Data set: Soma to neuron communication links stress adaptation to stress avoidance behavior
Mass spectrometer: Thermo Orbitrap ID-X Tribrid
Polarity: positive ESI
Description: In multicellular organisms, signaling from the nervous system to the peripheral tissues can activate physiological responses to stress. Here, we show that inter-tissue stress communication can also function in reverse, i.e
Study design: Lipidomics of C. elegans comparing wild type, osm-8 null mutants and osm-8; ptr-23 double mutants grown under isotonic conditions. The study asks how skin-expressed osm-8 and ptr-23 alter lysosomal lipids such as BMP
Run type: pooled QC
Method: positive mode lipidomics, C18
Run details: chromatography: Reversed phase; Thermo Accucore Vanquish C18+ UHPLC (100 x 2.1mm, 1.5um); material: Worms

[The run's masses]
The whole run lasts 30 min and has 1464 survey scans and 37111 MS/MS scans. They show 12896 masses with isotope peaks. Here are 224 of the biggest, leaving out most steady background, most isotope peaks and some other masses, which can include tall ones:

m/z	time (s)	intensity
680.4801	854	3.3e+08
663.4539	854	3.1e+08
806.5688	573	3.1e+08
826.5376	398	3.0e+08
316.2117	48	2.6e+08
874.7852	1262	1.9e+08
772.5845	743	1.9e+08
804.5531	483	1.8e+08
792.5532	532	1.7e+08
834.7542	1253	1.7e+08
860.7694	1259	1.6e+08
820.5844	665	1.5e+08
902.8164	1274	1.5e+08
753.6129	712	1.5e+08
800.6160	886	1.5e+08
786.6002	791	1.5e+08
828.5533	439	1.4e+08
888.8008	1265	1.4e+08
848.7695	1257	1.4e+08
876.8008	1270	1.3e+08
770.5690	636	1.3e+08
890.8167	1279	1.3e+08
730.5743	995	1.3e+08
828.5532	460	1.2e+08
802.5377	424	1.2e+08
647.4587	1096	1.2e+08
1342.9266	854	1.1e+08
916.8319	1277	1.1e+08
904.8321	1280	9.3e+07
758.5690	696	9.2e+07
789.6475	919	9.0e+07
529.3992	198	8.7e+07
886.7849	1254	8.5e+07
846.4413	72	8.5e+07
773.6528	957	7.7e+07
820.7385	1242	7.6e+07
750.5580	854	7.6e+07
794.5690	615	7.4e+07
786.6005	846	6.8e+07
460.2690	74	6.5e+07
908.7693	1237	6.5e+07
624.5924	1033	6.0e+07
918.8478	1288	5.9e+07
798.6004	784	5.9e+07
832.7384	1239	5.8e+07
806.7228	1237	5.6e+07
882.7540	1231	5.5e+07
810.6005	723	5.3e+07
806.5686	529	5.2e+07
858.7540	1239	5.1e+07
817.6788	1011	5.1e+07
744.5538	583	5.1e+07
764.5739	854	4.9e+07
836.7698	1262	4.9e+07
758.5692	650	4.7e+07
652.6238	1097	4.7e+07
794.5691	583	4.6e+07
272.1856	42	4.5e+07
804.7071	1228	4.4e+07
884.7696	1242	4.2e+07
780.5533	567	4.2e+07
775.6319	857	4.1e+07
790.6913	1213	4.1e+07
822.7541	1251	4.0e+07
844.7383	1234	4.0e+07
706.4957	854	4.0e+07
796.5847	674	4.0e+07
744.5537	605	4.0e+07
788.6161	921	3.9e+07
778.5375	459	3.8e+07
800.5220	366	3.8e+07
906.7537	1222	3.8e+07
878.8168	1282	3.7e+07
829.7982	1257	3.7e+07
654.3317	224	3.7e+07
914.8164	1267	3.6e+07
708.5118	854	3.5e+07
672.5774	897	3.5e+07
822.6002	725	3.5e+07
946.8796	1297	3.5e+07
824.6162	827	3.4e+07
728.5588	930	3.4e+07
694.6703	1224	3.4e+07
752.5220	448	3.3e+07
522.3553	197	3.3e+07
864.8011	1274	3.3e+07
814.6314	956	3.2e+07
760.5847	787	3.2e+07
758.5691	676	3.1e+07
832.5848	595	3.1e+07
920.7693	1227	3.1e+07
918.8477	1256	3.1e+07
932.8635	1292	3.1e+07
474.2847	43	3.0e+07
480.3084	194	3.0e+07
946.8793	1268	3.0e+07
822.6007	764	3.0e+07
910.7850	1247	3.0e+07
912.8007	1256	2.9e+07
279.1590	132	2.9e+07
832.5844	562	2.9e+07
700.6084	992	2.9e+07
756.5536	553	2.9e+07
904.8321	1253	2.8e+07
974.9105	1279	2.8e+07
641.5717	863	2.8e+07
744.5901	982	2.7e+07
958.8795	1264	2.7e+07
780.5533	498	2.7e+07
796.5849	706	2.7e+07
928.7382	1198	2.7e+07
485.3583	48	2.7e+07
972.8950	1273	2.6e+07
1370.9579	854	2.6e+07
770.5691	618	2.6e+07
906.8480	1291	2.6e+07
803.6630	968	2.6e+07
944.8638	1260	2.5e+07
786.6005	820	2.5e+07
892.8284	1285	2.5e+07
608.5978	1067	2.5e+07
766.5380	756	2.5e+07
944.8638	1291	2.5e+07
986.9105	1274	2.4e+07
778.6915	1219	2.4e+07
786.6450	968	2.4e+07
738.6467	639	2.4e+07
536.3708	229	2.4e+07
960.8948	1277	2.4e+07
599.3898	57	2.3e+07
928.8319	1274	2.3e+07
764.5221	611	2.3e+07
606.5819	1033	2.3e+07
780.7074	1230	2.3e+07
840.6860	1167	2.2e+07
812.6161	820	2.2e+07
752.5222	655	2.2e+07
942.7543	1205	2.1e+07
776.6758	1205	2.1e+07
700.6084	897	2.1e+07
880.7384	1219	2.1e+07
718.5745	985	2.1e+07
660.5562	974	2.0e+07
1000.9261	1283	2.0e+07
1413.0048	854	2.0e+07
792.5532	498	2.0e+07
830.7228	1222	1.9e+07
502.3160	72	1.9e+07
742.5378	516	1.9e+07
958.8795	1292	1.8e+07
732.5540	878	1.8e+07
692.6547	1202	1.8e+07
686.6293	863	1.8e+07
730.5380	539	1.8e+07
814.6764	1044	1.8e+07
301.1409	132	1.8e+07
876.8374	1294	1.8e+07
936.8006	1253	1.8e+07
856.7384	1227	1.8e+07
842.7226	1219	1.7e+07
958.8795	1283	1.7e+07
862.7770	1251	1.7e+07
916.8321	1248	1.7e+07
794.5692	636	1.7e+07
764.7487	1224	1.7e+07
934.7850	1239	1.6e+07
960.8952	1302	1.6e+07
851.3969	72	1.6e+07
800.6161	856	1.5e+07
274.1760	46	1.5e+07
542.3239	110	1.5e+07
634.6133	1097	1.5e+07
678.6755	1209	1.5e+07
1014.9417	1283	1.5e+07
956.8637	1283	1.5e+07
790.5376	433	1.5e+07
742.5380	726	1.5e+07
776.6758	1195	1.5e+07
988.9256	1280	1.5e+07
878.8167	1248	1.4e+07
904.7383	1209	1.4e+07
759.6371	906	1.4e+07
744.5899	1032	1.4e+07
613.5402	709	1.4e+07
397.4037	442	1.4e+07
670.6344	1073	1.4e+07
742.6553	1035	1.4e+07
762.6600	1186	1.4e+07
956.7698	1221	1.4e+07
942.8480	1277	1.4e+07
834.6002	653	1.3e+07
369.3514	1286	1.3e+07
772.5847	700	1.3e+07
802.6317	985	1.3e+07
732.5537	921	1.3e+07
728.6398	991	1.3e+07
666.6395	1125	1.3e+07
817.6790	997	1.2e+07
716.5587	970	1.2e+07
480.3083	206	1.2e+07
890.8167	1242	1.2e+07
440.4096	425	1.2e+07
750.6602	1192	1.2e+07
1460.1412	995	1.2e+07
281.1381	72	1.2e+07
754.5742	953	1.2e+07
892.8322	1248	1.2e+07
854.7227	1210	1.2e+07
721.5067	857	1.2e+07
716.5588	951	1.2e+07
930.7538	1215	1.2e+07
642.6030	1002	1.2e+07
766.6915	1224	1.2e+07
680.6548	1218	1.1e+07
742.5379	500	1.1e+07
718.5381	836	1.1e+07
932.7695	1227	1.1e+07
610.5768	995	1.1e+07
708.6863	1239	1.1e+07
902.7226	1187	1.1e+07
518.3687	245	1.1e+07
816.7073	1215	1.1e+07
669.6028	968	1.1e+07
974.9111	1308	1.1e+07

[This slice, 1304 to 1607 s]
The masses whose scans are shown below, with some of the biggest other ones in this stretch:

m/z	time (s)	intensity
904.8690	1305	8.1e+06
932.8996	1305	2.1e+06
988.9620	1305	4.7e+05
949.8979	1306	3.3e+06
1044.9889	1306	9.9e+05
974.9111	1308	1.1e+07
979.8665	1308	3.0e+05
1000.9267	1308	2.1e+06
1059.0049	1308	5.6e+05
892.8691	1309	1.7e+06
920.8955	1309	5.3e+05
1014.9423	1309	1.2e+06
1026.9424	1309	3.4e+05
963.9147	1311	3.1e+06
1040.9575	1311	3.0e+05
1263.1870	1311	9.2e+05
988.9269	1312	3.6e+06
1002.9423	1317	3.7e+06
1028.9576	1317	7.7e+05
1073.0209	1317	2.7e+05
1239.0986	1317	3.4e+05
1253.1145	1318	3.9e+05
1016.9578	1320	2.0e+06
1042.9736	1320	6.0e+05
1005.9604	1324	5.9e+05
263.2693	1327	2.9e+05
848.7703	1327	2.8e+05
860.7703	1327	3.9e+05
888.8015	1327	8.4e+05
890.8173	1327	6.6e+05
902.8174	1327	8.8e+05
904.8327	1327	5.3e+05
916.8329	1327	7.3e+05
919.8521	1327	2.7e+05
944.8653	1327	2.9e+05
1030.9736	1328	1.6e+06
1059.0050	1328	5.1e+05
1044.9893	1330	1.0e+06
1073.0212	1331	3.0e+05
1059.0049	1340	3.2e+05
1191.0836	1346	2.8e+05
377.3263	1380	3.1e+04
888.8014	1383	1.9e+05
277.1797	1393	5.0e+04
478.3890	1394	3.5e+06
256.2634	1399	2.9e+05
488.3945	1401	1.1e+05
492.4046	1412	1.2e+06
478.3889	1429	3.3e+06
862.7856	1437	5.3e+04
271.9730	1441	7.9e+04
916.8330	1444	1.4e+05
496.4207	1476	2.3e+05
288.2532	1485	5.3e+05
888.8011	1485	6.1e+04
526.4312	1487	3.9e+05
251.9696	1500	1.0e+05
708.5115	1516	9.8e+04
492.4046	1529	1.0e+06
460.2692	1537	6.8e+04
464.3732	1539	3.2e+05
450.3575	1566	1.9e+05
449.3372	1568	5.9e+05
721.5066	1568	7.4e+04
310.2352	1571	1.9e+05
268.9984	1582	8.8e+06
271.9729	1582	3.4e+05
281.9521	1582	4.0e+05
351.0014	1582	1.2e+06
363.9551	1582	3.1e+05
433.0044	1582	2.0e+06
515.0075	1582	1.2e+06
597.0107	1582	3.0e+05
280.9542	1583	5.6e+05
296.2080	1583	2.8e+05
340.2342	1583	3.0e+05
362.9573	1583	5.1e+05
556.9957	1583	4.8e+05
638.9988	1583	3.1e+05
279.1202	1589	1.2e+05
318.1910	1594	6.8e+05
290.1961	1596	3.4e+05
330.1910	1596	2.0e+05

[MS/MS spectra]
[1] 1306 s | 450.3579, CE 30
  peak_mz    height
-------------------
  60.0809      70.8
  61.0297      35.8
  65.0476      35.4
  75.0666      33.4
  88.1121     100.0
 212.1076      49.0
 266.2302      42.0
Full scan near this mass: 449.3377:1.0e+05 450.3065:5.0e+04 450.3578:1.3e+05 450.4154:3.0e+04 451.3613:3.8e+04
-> Composition C27H48NO4+; not identified further.
Assigned peaks:
  212.1076 C14H14NO+
  88.1121 C5H14N+
  60.0809 C3H10N+

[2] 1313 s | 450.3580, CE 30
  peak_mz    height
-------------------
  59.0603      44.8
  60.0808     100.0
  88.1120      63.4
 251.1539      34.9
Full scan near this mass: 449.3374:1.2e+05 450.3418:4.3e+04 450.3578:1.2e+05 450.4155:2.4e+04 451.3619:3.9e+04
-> Tentative composition C27H48NO4+. A better scan would help confirm this.
Assigned peaks:
  88.1120 C5H14N+
  60.0808 C3H10N+

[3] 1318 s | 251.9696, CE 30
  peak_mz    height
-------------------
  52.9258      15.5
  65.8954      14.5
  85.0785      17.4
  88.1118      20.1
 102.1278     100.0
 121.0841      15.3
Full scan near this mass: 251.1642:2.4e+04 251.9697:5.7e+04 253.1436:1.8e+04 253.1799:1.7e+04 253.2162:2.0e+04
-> No annotation.

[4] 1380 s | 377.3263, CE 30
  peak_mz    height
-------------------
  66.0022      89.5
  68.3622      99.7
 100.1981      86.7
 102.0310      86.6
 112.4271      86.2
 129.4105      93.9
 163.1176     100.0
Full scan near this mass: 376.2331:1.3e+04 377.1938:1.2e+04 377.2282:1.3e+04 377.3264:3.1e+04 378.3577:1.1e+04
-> Tentative composition C21H45O5+. Another ion of the same compound would help confirm this. Some main peaks are unassigned, so the spectrum may be mixed.

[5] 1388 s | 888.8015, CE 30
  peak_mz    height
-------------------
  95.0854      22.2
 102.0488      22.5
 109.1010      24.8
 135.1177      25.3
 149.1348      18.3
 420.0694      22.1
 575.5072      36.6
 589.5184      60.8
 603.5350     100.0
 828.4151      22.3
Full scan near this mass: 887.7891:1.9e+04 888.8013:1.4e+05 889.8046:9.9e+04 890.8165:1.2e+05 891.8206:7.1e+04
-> [M+NH4]+ of TG 53:3, C56H102O6 (rule-based lipid annotation).
Assigned peaks:
  603.5350 C39H71O4+
  589.5184 C38H69O4+
  109.1010 C8H13+
  95.0854 C7H11+

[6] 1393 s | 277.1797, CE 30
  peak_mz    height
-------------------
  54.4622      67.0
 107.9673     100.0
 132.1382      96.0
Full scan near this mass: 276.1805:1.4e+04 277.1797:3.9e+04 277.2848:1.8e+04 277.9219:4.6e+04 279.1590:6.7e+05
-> Tentative composition C17H25O3+. Another ion of the same compound would help confirm this. Some main peaks are unassigned, so the spectrum may be mixed. The spectrum may be mixed.

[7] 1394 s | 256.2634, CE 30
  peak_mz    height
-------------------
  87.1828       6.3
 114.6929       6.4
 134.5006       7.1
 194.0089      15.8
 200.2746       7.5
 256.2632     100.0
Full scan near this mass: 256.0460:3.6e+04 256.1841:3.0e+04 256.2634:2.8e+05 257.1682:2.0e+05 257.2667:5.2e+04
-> Tentative composition C16H34NO+. Possibly formed in the source.

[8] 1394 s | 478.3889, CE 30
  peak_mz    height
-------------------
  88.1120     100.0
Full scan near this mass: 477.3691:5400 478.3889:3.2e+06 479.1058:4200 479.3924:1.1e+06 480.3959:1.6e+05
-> Composition C29H52NO4+; not identified further. A better scan would help confirm this.
Assigned peaks:
  88.1120 C5H14N+

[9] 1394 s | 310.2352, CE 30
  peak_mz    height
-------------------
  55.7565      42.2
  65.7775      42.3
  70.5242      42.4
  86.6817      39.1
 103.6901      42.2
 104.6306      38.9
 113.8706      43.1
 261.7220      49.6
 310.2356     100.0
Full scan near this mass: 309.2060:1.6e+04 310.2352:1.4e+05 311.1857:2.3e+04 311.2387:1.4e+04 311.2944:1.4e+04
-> Composition C16H33NNaO3+; not identified further. Another ion of the same compound would help confirm this. Some main peaks are unassigned, so the spectrum may be mixed.

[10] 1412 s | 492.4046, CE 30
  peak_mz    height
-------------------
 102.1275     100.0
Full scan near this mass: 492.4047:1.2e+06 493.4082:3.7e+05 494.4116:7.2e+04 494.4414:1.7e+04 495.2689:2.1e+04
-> Tentative composition C30H54NO4+.
Assigned peaks:
  102.1275 C6H16N+

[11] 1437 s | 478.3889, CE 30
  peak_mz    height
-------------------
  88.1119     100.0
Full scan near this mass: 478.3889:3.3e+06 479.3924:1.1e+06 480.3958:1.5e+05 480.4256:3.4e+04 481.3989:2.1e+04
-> Tentative composition C29H52NO4+. Likely class: Steroids and steroid derivatives. A better scan would help confirm this.
Assigned peaks:
  88.1119 C5H14N+

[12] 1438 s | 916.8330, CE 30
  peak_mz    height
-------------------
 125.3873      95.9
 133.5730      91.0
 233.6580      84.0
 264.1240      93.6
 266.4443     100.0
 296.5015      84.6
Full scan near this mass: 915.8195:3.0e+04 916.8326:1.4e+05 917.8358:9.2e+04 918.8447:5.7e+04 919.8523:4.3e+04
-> Composition C58H110NO6+; not identified further. A better scan would help confirm this. Some main peaks are unassigned, so the spectrum may be mixed.

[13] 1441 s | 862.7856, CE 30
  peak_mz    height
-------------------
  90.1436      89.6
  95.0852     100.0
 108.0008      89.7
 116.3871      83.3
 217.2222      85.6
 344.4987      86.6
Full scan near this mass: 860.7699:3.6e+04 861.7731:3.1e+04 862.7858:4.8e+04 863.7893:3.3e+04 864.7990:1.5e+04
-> Tentative composition C54H104NO6+.

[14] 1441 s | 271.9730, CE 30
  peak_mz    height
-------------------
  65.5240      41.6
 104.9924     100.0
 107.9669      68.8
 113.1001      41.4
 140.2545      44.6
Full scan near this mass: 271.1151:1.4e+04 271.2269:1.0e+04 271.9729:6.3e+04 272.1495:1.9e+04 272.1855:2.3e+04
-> Reads as salt cluster ion (C4H6NO7Na4+). A better scan would help confirm this. The spectrum may be mixed.

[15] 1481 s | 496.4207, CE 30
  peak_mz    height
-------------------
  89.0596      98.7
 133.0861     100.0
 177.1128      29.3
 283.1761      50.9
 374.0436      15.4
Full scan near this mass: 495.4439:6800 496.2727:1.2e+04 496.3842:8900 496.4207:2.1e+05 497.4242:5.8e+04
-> Ion C26H58NO7+, likely [M+NH4]+ of C26H54O7; structure open.

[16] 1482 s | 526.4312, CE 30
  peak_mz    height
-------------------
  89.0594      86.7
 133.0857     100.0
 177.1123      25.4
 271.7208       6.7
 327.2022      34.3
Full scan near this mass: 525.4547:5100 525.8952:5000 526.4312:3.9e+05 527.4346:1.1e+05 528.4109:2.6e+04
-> Ion C27H60NO8+, likely [M+NH4]+ of C27H56O8; structure open.
Possible structures for C27H56O8 [M+NH4]+ (probability):
  CCCCCCCCCCCCCOCCOCCOCCOCCOCCOCCOCCO 0.19
  CCCCCCCCCCCC(C)OCCOCCOCCOCCOCCOCCOCCO (in silico) 0.10
  something else 0.71

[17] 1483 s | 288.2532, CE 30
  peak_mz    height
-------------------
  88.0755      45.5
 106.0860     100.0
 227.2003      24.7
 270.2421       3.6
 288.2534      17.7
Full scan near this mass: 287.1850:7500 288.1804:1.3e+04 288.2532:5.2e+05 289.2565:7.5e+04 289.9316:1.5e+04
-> Lauryl diethanolamide, C16H33NO3, [M+H]+, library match (level 2). SMILES CCCCCCCCCCCC(=O)N(CCO)CCO Chain, branch and double-bond positions are not determined.
Assigned peaks:
  288.2534 C16H34NO3+ precursor
  270.2421 C16H32NO2+
  227.2003 C14H27O2+
  106.0860 C4H12NO2+
  88.0755 C4H10NO+

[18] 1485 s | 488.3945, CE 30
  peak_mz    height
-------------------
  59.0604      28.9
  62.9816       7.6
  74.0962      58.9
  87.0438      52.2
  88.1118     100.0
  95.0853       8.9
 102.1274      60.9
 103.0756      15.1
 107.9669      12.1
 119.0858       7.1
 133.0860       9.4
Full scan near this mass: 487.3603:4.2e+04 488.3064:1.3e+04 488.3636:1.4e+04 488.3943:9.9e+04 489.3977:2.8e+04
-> Formula only (level 4): ion C27H54NO6+; adduct uncertain.
Assigned peaks:
  119.0858 C9H11+
  103.0756 C5H11O2+
  95.0853 C7H11+
  87.0438 C4H7O2+

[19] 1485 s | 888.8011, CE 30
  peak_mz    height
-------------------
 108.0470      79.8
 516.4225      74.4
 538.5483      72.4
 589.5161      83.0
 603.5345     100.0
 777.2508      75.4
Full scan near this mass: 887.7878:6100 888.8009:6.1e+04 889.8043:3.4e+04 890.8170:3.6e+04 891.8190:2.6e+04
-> [M+NH4]+ of TG 53:3, C56H102O6 (rule-based lipid annotation).
Assigned peaks:
  603.5345 C39H71O4+

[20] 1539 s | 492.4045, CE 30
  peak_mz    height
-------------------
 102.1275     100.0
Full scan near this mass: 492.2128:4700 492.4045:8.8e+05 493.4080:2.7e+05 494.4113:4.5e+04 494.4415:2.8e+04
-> Tentative composition C30H54NO4+.
Assigned peaks:
  102.1275 C6H16N+

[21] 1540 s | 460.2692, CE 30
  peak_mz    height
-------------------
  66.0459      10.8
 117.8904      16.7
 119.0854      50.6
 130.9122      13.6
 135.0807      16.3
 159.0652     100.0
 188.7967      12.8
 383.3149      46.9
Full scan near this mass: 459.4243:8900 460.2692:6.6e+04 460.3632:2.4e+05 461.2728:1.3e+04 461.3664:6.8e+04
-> Low-mass fragments fit 159.0652 C7H11O4+, 135.0807 C9H11O+, 119.0854 C9H11+. The spectrum may be mixed.

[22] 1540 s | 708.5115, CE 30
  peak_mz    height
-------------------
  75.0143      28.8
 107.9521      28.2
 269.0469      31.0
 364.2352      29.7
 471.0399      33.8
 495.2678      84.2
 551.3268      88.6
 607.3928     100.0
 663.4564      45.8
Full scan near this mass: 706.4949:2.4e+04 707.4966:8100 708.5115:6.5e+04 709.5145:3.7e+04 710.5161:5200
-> Tentative composition C49H67NNaO+. A better scan would help confirm this.

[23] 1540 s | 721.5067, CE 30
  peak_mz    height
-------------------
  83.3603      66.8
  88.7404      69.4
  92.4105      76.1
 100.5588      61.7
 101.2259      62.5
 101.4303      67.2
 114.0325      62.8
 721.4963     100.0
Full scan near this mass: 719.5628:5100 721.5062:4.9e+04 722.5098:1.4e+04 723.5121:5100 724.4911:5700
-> Composition C36H74NaO12+; not identified further. Another ion of the same compound would help confirm this. Some main peaks are unassigned, so the spectrum may be mixed.

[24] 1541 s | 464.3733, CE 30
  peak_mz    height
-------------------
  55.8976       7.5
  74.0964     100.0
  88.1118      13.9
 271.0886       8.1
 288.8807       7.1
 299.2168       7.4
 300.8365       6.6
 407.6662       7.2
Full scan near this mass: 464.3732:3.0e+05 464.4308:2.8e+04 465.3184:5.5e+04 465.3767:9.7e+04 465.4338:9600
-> Tentative composition C28H50NO4+.
Assigned peaks:
  88.1118 C5H14N+
  74.0964 C4H12N+

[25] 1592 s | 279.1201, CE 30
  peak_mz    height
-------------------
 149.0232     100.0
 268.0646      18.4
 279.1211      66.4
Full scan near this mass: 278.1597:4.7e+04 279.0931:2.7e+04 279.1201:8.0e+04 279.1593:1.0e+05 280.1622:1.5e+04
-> Ion C13H20NaO5+, likely [M+Na]+ of C13H20O5; structure open. Another ion of the same compound would help confirm this.
Assigned peaks:
  279.1211 C13H20NaO5+ precursor
  149.0232 C8H5O3+

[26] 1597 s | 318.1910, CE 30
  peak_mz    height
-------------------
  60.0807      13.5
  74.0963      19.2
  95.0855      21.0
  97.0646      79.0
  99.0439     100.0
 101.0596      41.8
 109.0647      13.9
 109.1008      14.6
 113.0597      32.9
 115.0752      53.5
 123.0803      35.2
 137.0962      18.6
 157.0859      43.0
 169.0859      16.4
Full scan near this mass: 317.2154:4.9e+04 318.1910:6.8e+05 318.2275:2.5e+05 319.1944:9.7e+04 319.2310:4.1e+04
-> Ion C15H28NO6+, likely [M+NH4]+ of C15H24O6; structure open.
Assigned peaks:
  169.0859 C9H13O3+
  157.0859 C8H13O3+
  137.0962 C9H13O+
  123.0803 C8H11O+
  115.0752 C6H11O2+
  113.0597 C6H9O2+
  109.1008 C8H13+
  109.0647 C7H9O+
  101.0596 C5H9O2+
  99.0439 C5H7O2+
  97.0646 C6H9O+
  95.0855 C7H11+

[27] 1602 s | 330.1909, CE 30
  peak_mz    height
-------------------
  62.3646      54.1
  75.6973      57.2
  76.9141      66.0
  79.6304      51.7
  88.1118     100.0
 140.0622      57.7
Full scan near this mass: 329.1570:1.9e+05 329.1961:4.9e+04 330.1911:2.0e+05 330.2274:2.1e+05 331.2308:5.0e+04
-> Tentative composition C16H28NO6+. A better scan would help confirm this. Some main peaks are unassigned, so the spectrum may be mixed. The spectrum may be mixed.

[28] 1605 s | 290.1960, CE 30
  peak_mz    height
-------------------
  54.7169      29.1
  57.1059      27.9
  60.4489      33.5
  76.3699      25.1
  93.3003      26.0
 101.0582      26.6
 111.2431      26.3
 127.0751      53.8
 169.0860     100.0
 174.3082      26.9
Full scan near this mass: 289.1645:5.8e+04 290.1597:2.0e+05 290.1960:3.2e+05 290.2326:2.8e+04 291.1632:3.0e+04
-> Tentative composition C14H28NO5+. A better scan would help confirm this. Some main peaks are unassigned, so the spectrum may be mixed.

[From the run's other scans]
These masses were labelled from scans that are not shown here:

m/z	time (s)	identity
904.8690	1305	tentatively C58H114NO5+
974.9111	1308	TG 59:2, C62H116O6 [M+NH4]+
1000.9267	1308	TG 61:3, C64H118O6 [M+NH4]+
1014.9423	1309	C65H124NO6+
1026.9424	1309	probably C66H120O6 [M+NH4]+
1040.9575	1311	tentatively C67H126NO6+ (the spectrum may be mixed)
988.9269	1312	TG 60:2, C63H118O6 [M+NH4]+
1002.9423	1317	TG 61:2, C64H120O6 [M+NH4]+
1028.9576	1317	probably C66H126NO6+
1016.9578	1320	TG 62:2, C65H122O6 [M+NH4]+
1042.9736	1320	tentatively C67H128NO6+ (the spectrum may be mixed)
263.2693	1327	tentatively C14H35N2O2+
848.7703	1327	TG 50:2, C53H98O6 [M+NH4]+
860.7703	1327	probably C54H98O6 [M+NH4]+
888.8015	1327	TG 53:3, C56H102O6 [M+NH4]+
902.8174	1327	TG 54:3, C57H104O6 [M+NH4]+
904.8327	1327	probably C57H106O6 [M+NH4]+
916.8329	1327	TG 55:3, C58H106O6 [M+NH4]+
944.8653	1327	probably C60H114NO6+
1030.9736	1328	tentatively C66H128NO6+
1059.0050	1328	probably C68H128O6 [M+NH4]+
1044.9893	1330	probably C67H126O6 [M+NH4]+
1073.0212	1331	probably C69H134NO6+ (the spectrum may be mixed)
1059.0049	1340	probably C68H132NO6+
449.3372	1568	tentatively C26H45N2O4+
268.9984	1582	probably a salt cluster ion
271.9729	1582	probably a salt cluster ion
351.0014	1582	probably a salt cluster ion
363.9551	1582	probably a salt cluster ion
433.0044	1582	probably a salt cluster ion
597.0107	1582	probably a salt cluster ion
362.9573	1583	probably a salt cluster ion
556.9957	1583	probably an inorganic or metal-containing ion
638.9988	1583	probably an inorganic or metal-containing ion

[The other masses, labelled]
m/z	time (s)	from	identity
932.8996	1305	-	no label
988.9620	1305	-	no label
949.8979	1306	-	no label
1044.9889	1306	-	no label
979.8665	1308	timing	probably [M+Na]+ of the molecule that gives 974.9111 (TG 59:2)
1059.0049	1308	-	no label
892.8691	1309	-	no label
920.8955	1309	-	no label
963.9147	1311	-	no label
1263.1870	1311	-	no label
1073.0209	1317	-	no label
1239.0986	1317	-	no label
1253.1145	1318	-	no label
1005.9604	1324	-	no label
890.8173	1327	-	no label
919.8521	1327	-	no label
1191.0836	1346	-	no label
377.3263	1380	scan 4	tentatively C21H45O5+ (the spectrum may be mixed)
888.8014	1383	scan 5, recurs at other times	TG 53:3, C56H102O6 [M+NH4]+ (perhaps background, or a peak's tail)
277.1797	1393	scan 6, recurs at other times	tentatively C17H25O3+ (the spectrum may be mixed) (perhaps background, or a peak's tail)
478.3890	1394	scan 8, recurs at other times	probably C29H52NO4+ (perhaps background, or a peak's tail)
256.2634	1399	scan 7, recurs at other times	tentatively C16H34NO+ (perhaps background, or a peak's tail)
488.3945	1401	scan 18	C27H54NO6+
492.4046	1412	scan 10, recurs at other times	tentatively C30H54NO4+ (perhaps background, or a peak's tail)
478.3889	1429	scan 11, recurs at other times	tentatively C29H52NO4+ (perhaps background, or a peak's tail)
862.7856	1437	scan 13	tentatively C54H104NO6+
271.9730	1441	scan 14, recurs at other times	probably a salt cluster ion (perhaps background, or a peak's tail)
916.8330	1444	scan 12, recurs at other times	probably C58H110NO6+ (the spectrum may be mixed) (perhaps background, or a peak's tail)
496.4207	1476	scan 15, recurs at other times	probably C26H54O7 [M+NH4]+ (perhaps background, or a peak's tail)
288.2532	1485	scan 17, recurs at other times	putatively Lauryl diethanolamide or an isomer, C16H33NO3 [M+H]+, usually a lab contaminant (perhaps background, or a peak's tail)
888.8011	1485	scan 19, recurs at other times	TG 53:3, C56H102O6 [M+NH4]+ (perhaps background, or a peak's tail)
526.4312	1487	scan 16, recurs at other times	probably C27H56O8 [M+NH4]+ (perhaps background, or a peak's tail)
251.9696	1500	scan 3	no label
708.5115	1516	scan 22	tentatively C49H67NNaO+
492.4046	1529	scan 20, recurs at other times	tentatively C30H54NO4+ (perhaps background, or a peak's tail)
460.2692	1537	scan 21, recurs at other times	no label (perhaps background, or a peak's tail)
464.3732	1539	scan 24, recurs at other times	tentatively C28H50NO4+ (perhaps background, or a peak's tail)
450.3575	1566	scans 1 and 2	C27H48NO4+
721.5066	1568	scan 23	probably C36H74NaO12+ (the spectrum may be mixed)
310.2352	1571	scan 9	probably C16H33NNaO3+ (the spectrum may be mixed)
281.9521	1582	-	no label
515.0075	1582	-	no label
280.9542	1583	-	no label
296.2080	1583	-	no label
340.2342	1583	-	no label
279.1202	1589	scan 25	probably C13H20O5 [M+Na]+
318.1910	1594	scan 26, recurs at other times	probably C15H24O6 [M+NH4]+ (perhaps background, or a peak's tail)
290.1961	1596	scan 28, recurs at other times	tentatively C14H28NO5+ (the spectrum may be mixed) (perhaps background, or a peak's tail)
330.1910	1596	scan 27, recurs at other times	tentatively C16H28NO6+ (the spectrum may be mixed) (perhaps background, or a peak's tail)

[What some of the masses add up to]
- At 1308 s, 2 masses probably come from one molecule, TG 59:2 (C62H116O6): 974.9111 [M+NH4]+ and 979.8665 [M+Na]+.